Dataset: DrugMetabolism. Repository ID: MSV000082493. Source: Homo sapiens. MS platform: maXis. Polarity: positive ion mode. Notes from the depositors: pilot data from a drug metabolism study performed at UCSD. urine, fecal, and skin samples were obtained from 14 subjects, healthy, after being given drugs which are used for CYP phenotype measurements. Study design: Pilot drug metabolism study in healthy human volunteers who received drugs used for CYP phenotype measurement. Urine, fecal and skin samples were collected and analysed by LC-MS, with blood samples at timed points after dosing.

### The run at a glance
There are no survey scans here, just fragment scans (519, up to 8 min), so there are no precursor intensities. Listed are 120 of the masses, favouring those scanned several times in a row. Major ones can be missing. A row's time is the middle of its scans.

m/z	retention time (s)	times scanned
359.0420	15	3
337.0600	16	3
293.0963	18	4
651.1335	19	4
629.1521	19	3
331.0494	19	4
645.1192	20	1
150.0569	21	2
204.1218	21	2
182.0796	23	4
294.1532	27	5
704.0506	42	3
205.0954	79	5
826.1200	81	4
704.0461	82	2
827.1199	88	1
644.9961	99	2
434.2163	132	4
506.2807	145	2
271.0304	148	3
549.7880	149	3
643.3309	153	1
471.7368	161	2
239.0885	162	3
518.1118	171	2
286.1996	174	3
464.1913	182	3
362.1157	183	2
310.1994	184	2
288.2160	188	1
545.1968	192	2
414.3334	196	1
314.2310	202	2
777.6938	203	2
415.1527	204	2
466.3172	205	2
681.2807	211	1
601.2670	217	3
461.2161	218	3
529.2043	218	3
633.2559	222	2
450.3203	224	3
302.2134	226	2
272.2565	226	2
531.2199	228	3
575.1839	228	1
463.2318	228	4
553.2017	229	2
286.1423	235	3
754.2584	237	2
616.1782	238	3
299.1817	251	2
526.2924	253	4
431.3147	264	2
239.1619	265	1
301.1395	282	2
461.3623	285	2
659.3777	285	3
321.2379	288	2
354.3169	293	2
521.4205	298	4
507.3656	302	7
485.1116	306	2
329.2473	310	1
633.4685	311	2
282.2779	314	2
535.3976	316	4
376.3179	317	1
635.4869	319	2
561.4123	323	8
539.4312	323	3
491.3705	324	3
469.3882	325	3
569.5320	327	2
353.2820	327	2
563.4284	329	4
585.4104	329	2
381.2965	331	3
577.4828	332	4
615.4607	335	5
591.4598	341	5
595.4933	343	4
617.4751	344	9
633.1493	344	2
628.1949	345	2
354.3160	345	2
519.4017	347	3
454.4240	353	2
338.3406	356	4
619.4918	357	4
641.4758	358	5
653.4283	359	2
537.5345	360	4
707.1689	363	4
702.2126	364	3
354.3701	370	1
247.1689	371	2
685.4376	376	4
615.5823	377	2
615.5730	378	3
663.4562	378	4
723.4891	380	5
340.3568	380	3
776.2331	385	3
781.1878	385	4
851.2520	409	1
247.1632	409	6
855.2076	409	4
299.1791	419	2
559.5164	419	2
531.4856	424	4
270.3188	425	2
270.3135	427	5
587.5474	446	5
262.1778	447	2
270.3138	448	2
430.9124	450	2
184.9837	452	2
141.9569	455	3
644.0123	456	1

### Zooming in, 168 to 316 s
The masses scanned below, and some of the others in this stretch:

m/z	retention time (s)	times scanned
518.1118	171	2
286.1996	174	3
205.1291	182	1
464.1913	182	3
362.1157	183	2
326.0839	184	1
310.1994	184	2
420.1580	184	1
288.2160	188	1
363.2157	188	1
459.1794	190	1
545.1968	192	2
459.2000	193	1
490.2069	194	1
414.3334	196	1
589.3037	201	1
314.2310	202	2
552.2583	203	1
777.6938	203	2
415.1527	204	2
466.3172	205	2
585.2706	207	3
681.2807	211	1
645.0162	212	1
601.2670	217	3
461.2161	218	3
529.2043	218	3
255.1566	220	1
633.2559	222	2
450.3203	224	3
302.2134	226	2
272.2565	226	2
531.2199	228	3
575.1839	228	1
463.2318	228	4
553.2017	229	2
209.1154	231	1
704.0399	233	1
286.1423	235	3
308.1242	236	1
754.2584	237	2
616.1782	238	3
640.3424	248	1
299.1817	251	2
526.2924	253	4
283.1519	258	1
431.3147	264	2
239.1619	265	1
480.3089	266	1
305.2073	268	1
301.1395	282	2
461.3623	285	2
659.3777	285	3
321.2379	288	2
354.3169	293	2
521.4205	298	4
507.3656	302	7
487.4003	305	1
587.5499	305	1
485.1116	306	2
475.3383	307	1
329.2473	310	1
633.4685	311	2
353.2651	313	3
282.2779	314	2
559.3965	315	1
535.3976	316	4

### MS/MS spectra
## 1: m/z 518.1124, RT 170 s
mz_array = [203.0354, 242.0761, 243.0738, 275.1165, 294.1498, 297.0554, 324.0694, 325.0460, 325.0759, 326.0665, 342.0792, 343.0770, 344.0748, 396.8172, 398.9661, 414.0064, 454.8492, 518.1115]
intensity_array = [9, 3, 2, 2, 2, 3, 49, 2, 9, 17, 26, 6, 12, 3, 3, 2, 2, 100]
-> [M+H]+ of C24H21ClFN3O7; a weak lead is 1-hydroxymidazolam beta-glucuronide, O=C(O)C1OC(OCc2ncc3n2-c2ccc(Cl)cc2C(c2ccccc2F)=NC3)C(O)C(O)C1O or something close to it. Estimated probability 0.64. Class: Benzodiazepines.
Peak assignments:
324.0694 C18H12ClFN3+
342.0792 C18H14ClFN3O+
414.0064 C18H9ClN3O7+
518.1115 C24H22ClFN3O7+ (precursor)

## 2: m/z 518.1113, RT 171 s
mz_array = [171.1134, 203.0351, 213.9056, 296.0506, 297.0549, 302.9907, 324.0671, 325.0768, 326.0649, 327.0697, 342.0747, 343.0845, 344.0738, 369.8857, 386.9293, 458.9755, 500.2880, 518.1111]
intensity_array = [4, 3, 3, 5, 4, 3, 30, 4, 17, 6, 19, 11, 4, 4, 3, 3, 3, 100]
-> C24H22ClFN3O7+; most likely C24H21ClFN3O7 as [M+H]+. No structure assigned. Estimated probability 0.81. Class: Benzodiazepines.
Chance of each structure for C24H21ClFN3O7 [M+H]+:
1-hydroxymidazolam beta-glucuronide, O=C(O)C1OC(OCc2ncc3n2-c2ccc(Cl)cc2C(c2ccccc2F)=NC3)C(O)C(O)C1O (0.38)
4-hydroxymidazolam beta-glucuronide, Cc1ncc2n1-c1ccc(Cl)cc1C(c1ccccc1F)=NC2OC1OC(C(=O)O)C(O)C(O)C1O (0.25)
O=C(O)C1OC(OCc2cnc3n2-c2ccc(Cl)cc2C(c2ccccc2F)=NC3)C(O)C(O)C1O (0.11)
not listed (0.26)
Peak assignments:
171.1134 C8H15N2O2+
518.1111 C24H22ClFN3O7+ (precursor)

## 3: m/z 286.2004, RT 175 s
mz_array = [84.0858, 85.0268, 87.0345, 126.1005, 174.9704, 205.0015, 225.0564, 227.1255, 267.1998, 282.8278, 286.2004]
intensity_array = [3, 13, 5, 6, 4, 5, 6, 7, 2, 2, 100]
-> Ion formula probably C15H28NO4+.

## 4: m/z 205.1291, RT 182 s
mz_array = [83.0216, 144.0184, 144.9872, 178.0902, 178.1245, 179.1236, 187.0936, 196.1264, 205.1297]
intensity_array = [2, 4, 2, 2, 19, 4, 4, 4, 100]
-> Ion formula probably C10H18N2NaO+. This scan alone may not settle the call.

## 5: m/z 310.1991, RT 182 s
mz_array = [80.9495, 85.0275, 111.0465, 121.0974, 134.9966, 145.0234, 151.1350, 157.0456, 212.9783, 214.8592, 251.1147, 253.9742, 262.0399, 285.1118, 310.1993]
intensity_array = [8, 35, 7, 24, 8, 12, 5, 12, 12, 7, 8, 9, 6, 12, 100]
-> Ion formula C17H28NO4+; adduct and structure open. This scan alone may not settle the call.

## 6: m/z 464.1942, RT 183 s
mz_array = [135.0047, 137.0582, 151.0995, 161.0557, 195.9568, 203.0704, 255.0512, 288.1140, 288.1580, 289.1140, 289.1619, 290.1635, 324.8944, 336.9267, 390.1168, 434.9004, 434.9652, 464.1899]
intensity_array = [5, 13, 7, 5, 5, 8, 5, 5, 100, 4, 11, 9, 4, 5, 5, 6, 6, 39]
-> C23H30NO9+; most likely C23H29NO9 as [M+H]+. No structure assigned. Estimated probability 0.89. Class: Organooxygen compounds.
Chance of each structure for C23H29NO9 [M+H]+:
COc1cc(C=CC=CC(=O)N2CCCCC2)ccc1OC1OC(C(=O)O)C(O)C(O)C1O (in silico) (0.20)
not listed (0.80)
Peak assignments:
137.0582 C8H9O2+
203.0704 C12H11O3+
288.1580 C17H22NO3+
390.1168 C19H20NO8+ (loss of C4H10O)
464.1899 C23H30NO9+ (precursor)

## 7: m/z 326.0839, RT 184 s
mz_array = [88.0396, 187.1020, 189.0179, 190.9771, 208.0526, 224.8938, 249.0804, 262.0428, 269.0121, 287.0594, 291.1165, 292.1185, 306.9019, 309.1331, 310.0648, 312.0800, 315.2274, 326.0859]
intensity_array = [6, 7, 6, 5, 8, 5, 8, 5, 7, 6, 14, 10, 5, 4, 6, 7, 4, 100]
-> [M+H]+ of C18H13ClFN3, probably Midazolam, Cc1ncc2n1-c1ccc(Cl)cc1C(c1ccccc1F)=NC2.

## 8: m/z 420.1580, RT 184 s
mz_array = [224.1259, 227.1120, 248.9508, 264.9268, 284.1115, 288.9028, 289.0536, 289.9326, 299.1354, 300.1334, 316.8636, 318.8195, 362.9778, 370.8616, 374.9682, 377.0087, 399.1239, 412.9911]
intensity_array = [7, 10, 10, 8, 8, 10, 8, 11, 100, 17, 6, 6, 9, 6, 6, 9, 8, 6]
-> C20H26N3O5S+; most likely C20H25N3O5S as [M+H]+. No structure assigned. This scan alone may not settle the call. Estimated probability 0.72.
Peak assignments:
224.1259 C12H18NO3+
284.1115 C17H18NOS+
289.0536 C15H13O4S+
299.1354 C17H19N2O3+

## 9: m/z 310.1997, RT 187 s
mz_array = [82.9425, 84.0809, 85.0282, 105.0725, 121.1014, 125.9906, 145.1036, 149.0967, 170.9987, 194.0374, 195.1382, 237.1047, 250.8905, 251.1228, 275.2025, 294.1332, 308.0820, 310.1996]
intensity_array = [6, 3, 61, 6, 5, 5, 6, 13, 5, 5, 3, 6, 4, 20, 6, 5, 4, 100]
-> Ion formula C17H28NO4+; adduct and structure open. This scan alone may not settle the call. Estimated probability 0.96.
Peak assignments:
84.0809 C5H10N+
85.0282 C4H5O2+
121.1014 C9H13+
149.0967 C10H13O+
195.1382 C12H19O2+
310.1996 C17H28NO4+ (precursor)

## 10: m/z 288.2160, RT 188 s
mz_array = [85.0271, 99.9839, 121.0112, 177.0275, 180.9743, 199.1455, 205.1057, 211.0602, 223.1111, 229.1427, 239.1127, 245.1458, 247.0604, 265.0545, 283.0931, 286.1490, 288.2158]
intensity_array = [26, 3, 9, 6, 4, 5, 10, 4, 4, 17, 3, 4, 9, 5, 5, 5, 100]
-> Ion formula probably C15H30NO4+.

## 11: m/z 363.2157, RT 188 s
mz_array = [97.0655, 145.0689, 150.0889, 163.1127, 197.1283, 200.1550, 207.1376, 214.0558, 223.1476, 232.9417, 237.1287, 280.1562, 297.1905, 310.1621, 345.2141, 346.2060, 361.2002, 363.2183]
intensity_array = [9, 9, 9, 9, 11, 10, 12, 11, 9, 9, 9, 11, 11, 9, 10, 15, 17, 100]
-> Ion formula C21H31O5+; adduct and structure open. This scan alone may not settle the call.

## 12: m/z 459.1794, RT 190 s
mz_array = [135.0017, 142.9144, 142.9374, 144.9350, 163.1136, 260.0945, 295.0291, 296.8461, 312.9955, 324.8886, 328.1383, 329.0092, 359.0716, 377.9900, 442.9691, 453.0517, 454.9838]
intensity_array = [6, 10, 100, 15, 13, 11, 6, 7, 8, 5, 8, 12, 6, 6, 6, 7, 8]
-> Ion formula probably C26H28NaO6+. This ion alone may not settle the call. Much of the strong signal is not assigned to this ion.

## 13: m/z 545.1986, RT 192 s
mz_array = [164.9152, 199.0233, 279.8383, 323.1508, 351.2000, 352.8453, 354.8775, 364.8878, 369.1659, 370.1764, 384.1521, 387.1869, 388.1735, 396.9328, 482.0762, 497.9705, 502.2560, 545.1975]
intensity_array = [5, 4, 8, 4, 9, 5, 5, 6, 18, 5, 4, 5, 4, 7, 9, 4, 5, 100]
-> Ion formula probably C26H34NaO11+.

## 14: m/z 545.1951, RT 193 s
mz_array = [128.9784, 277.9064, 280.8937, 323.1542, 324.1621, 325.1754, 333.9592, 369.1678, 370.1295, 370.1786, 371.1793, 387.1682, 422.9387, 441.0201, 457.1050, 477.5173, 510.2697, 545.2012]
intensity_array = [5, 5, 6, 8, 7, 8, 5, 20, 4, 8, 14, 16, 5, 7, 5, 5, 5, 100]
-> Ion formula probably C26H34NaO11+. This scan alone may not settle the call.

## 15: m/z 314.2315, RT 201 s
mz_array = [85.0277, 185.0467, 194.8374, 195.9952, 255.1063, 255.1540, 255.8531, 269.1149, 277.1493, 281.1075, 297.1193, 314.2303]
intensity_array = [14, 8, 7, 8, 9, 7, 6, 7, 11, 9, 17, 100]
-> Ion formula C17H32NO4+; adduct and structure open. This scan alone may not settle the call.

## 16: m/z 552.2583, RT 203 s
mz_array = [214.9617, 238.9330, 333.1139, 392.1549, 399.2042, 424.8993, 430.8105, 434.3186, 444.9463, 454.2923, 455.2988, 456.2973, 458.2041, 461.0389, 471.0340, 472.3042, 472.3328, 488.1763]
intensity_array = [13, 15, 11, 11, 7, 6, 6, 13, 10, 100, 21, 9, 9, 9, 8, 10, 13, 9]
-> [M+Na]+ of C26H43NO8S; probably glycodeoxycholic acid 3-sulfate, CC(CCC(=O)NCC(=O)O)C1CCC2C3CCC4CC(OS(=O)(=O)O)CCC4(C)C3CC(O)C12C or a near isomer. Estimated probability 0.73. Class: Steroids and steroid derivatives. This ion alone may not settle the call.
Peak assignments:
333.1139 C16H22NaO4S+
399.2042 C17H35O8S+
454.2923 C26H41NNaO4+ (loss of H2O4S)
455.2988 C25H43O7+ (loss of CNNaOS)
472.3042 C26H43NNaO5+ (loss of SO3)

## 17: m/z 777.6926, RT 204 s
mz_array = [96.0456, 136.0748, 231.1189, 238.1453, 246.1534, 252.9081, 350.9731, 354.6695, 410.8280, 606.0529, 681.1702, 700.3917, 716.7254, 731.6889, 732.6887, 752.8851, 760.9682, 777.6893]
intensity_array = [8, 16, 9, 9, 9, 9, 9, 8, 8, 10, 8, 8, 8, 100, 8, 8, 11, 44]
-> Ion formula probably C47H94NaO6+. This scan alone may not settle the call. Estimated probability 0.89.
Peak assignments:
231.1189 C9H20NaO5+
731.6889 C46H92NaO4+ (loss of CH2O2)
777.6893 C47H94NaO6+ (precursor)

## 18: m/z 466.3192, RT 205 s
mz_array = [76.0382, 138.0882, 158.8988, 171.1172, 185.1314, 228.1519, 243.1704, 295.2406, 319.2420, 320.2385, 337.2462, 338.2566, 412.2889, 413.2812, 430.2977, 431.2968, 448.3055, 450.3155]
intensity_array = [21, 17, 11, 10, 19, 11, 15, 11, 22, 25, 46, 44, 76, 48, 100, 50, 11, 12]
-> Ion formula probably C26H44NO6+. Estimated probability 0.89. Class: Steroids and steroid derivatives.
Peak assignments:
76.0382 C2H6NO2+
171.1172 C13H15+
185.1314 C14H17+
319.2420 C24H31+
430.2977 C26H40NO4+ (loss of 2 H2O)
448.3055 C26H42NO5+ (loss of H2O)

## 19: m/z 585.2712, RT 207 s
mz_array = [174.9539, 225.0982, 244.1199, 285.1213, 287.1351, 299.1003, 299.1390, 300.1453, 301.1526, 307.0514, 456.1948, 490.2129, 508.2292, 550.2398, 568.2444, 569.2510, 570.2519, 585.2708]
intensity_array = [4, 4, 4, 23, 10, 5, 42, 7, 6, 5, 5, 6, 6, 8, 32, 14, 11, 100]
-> Ion formula probably C33H37N4O6+. Estimated probability 0.68. Class: Tetrapyrroles and derivatives.
Chance of each structure for C33H36N4O6 [M+H]+:
C=CC1=C(C)C(=O)NC1=Cc1[nH]c(Cc2[nH]c(C=C3NC(=O)C(C)=C3C=C)c(C)c2CCC(=O)O)c(CCC(=O)O)c1C (0.08)
C=Cc1c(O)[nH]c(=Cc2[nH]c(Cc3[nH]c(C=c4[nH]c(O)c(C=C)c4=C)c(C)c3CCC(=O)O)c(CCC(=O)O)c2C)c1=C (0.04)
not listed (0.88)
Peak assignments:
225.0982 C9H13N4O3+
285.1213 C16H17N2O3+
301.1526 C17H21N2O3+
456.1948 C32H26NO2+
490.2129 C31H28N3O3+
568.2444 C33H34N3O6+ (loss of NH3)
585.2708 C33H37N4O6+ (precursor)

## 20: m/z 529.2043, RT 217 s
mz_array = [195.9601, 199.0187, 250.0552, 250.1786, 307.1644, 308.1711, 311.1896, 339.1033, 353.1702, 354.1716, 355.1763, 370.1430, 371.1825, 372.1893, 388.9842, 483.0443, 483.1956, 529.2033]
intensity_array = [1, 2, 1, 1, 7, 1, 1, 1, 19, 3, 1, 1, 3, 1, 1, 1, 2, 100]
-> Ion formula probably C26H34NaO10+. Estimated probability 0.83.
Peak assignments:
307.1644 C19H24NaO2+
353.1702 C20H26NaO4+
483.1956 C25H32NaO8+ (loss of CH2O2)
529.2033 C26H34NaO10+ (precursor)

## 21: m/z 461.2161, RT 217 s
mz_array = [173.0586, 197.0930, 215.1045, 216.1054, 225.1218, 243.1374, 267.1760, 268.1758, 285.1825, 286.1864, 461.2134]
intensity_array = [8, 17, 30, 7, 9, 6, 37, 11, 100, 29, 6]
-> C25H33O8+; most likely C25H32O8 as [M+H]+. No structure assigned. Estimated probability 0.84.
Peak assignments:
173.0586 C11H9O2+
215.1045 C14H15O2+
243.1374 C16H19O2+
267.1760 C19H23O+
285.1825 C19H25O2+
461.2134 C25H33O8+ (precursor)

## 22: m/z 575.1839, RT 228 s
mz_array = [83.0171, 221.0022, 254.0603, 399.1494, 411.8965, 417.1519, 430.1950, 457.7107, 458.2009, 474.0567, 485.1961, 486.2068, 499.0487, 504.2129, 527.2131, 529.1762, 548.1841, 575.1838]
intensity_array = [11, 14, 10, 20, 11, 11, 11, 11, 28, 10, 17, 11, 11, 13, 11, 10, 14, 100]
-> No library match. No formula scored well. Mass differences fit CH2O2 to 529.1762, C6H8O6 to 399.1494.

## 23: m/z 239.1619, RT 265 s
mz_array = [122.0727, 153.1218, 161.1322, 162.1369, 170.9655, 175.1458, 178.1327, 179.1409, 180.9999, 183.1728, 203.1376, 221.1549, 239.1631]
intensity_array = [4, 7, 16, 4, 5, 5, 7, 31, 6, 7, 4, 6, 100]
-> C14H23O3+; most likely C14H22O3 as [M+H]+. No structure assigned. This scan alone may not settle the call. Estimated probability 0.85.
Chance of each structure for C14H22O3 [M+H]+:
3,4-Dimethyl-5-pentyl-2-furanpropanoic acid, CCCCCc1oc(CCC(=O)O)c(C)c1C (0.35)
not listed (0.65)
Peak assignments:
161.1322 C12H17+ (loss of C2H6O3)
175.1458 C13H19+ (loss of CH2O2 + H2O)
179.1409 C12H19O+ (loss of C2H4O2)
183.1728 C12H23O+ (loss of C2O2)
221.1549 C14H21O2+ (loss of H2O)
239.1631 C14H23O3+ (precursor)

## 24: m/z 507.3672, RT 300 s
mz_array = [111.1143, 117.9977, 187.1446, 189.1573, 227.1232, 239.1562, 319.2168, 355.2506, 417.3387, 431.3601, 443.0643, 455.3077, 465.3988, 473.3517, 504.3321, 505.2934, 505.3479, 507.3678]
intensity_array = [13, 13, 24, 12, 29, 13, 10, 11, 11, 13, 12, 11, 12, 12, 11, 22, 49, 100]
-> Ion formula probably C30H51O6+. This scan alone may not settle the call. Much of the strong signal is not assigned to this ion.

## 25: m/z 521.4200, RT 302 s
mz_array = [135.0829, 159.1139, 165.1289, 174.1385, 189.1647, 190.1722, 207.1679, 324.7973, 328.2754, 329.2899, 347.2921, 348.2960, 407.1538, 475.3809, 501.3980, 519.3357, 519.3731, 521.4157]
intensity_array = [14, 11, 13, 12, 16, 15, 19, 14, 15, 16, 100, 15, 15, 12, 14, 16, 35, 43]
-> Ion formula probably C32H57O5+. This scan alone may not settle the call.

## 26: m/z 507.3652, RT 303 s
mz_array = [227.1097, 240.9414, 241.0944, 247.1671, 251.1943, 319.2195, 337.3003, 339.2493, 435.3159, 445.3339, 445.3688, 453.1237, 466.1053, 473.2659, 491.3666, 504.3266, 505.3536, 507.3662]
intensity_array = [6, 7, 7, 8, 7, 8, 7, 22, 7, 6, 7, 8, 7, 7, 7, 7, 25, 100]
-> Ion formula probably C30H51O6+. This scan alone may not settle the call.

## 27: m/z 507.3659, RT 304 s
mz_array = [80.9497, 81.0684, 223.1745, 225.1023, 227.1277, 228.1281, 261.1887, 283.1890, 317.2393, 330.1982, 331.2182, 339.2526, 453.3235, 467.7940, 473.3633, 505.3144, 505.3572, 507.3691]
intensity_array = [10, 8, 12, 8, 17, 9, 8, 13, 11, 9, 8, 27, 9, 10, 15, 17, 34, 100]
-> Ion formula probably C30H51O6+. This scan alone may not settle the call.

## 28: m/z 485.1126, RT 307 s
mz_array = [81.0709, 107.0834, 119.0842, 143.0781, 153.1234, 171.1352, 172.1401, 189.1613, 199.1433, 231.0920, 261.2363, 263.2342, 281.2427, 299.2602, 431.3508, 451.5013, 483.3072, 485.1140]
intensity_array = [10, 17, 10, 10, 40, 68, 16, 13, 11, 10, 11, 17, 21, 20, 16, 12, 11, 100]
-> Ion formula probably C23H21F3N2NaO3S+. This ion alone may not settle the call. Much of the strong signal is not assigned to this ion.

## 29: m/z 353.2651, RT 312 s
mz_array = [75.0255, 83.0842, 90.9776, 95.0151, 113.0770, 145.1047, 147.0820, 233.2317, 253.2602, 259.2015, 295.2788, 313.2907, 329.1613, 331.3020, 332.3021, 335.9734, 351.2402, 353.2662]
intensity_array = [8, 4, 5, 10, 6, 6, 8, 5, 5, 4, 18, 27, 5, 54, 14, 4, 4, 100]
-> Ion formula probably C19H38NaO4+. This ion alone may not settle the call. Much of the strong signal is not assigned to this ion.

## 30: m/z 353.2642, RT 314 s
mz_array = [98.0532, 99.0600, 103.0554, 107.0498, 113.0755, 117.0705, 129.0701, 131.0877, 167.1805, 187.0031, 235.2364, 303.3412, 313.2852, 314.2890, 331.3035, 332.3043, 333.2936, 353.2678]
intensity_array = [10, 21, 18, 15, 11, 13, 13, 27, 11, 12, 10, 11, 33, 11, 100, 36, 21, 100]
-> Ion formula C19H38NaO4+; adduct and structure open. This ion alone may not settle the call. Much of the strong signal is not assigned to this ion.

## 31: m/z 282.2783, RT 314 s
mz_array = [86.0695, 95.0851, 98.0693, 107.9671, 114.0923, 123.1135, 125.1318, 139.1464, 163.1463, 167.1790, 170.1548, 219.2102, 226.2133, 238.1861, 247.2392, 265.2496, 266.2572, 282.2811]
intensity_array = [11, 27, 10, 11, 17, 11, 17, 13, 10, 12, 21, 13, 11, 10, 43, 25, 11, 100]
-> C18H36NO+; most likely C18H35NO as [M+H]+. No structure assigned. Estimated probability 0.93.
Peak assignments:
95.0851 C7H11+
114.0923 C6H12NO+
125.1318 C9H17+
139.1464 C10H19+
167.1790 C12H23+
170.1548 C10H20NO+
219.2102 C16H27+
226.2133 C14H28NO+ (loss of C4H8)
247.2392 C18H31+ (loss of H2O + NH3)
265.2496 C18H33O+ (loss of NH3)
282.2811 C18H36NO+ (precursor)

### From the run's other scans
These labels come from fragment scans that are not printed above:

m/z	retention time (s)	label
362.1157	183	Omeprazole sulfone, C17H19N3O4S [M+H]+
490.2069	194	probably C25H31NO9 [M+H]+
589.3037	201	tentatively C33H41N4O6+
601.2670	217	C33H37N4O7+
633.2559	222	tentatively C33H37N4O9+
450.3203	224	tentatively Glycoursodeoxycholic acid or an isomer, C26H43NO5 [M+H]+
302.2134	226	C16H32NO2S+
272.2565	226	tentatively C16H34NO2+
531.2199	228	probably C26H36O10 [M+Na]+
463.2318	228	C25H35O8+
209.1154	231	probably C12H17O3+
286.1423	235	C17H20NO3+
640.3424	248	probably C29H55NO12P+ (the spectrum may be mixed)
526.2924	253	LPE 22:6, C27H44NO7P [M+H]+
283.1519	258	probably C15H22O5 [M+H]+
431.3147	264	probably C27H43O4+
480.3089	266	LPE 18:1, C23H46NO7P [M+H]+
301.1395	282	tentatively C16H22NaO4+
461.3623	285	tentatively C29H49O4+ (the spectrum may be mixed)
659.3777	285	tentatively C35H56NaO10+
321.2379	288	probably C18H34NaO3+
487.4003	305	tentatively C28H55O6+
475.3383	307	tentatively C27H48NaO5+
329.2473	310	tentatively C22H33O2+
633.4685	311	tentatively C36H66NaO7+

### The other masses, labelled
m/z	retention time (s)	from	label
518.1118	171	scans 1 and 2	tentatively 1-hydroxymidazolam beta-glucuronide or an isomer, C24H21ClFN3O7 [M+H]+
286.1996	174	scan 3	tentatively C15H28NO4+
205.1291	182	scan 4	tentatively C10H18N2NaO+
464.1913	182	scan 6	probably C23H29NO9 [M+H]+
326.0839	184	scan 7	likely Midazolam, C18H13ClFN3 [M+H]+
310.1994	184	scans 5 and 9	probably C17H28NO4+
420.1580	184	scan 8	probably C20H25N3O5S [M+H]+
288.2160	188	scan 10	tentatively C15H30NO4+
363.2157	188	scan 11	probably C21H31O5+
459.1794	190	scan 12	tentatively C26H28NaO6+ (the spectrum may be mixed)
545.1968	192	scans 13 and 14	tentatively C26H34NaO11+
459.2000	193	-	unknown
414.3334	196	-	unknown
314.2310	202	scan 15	probably C17H32NO4+
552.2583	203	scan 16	likely glycodeoxycholic acid 3-sulfate or an isomer, C26H43NO8S [M+Na]+
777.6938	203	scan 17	tentatively C47H94NaO6+
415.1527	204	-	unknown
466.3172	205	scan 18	tentatively C26H44NO6+
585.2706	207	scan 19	tentatively C33H37N4O6+
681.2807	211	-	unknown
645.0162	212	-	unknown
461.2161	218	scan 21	probably C25H32O8 [M+H]+
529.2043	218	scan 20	tentatively C26H34NaO10+
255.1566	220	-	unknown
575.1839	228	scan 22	unknown
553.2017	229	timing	probably [M+2Na-H]+ of the molecule that gives 531.2199 (C26H36O10)
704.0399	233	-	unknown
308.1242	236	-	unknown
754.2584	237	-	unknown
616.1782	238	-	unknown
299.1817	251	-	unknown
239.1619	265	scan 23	probably C14H22O3 [M+H]+
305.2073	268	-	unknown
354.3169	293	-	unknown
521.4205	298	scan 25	tentatively C32H57O5+
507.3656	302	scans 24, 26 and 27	tentatively C30H51O6+ (the spectrum may be mixed)
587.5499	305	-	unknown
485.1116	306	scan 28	tentatively C23H21F3N2NaO3S+ (the spectrum may be mixed)
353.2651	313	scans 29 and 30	tentatively C19H38NaO4+ (the spectrum may be mixed)
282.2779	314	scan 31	probably C18H35NO [M+H]+
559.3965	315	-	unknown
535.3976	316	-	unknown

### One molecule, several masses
- At 228 s, 2 masses probably come from one molecule, C26H36O10: 531.2199 [M+Na]+ and 553.2017 [M+2Na-H]+.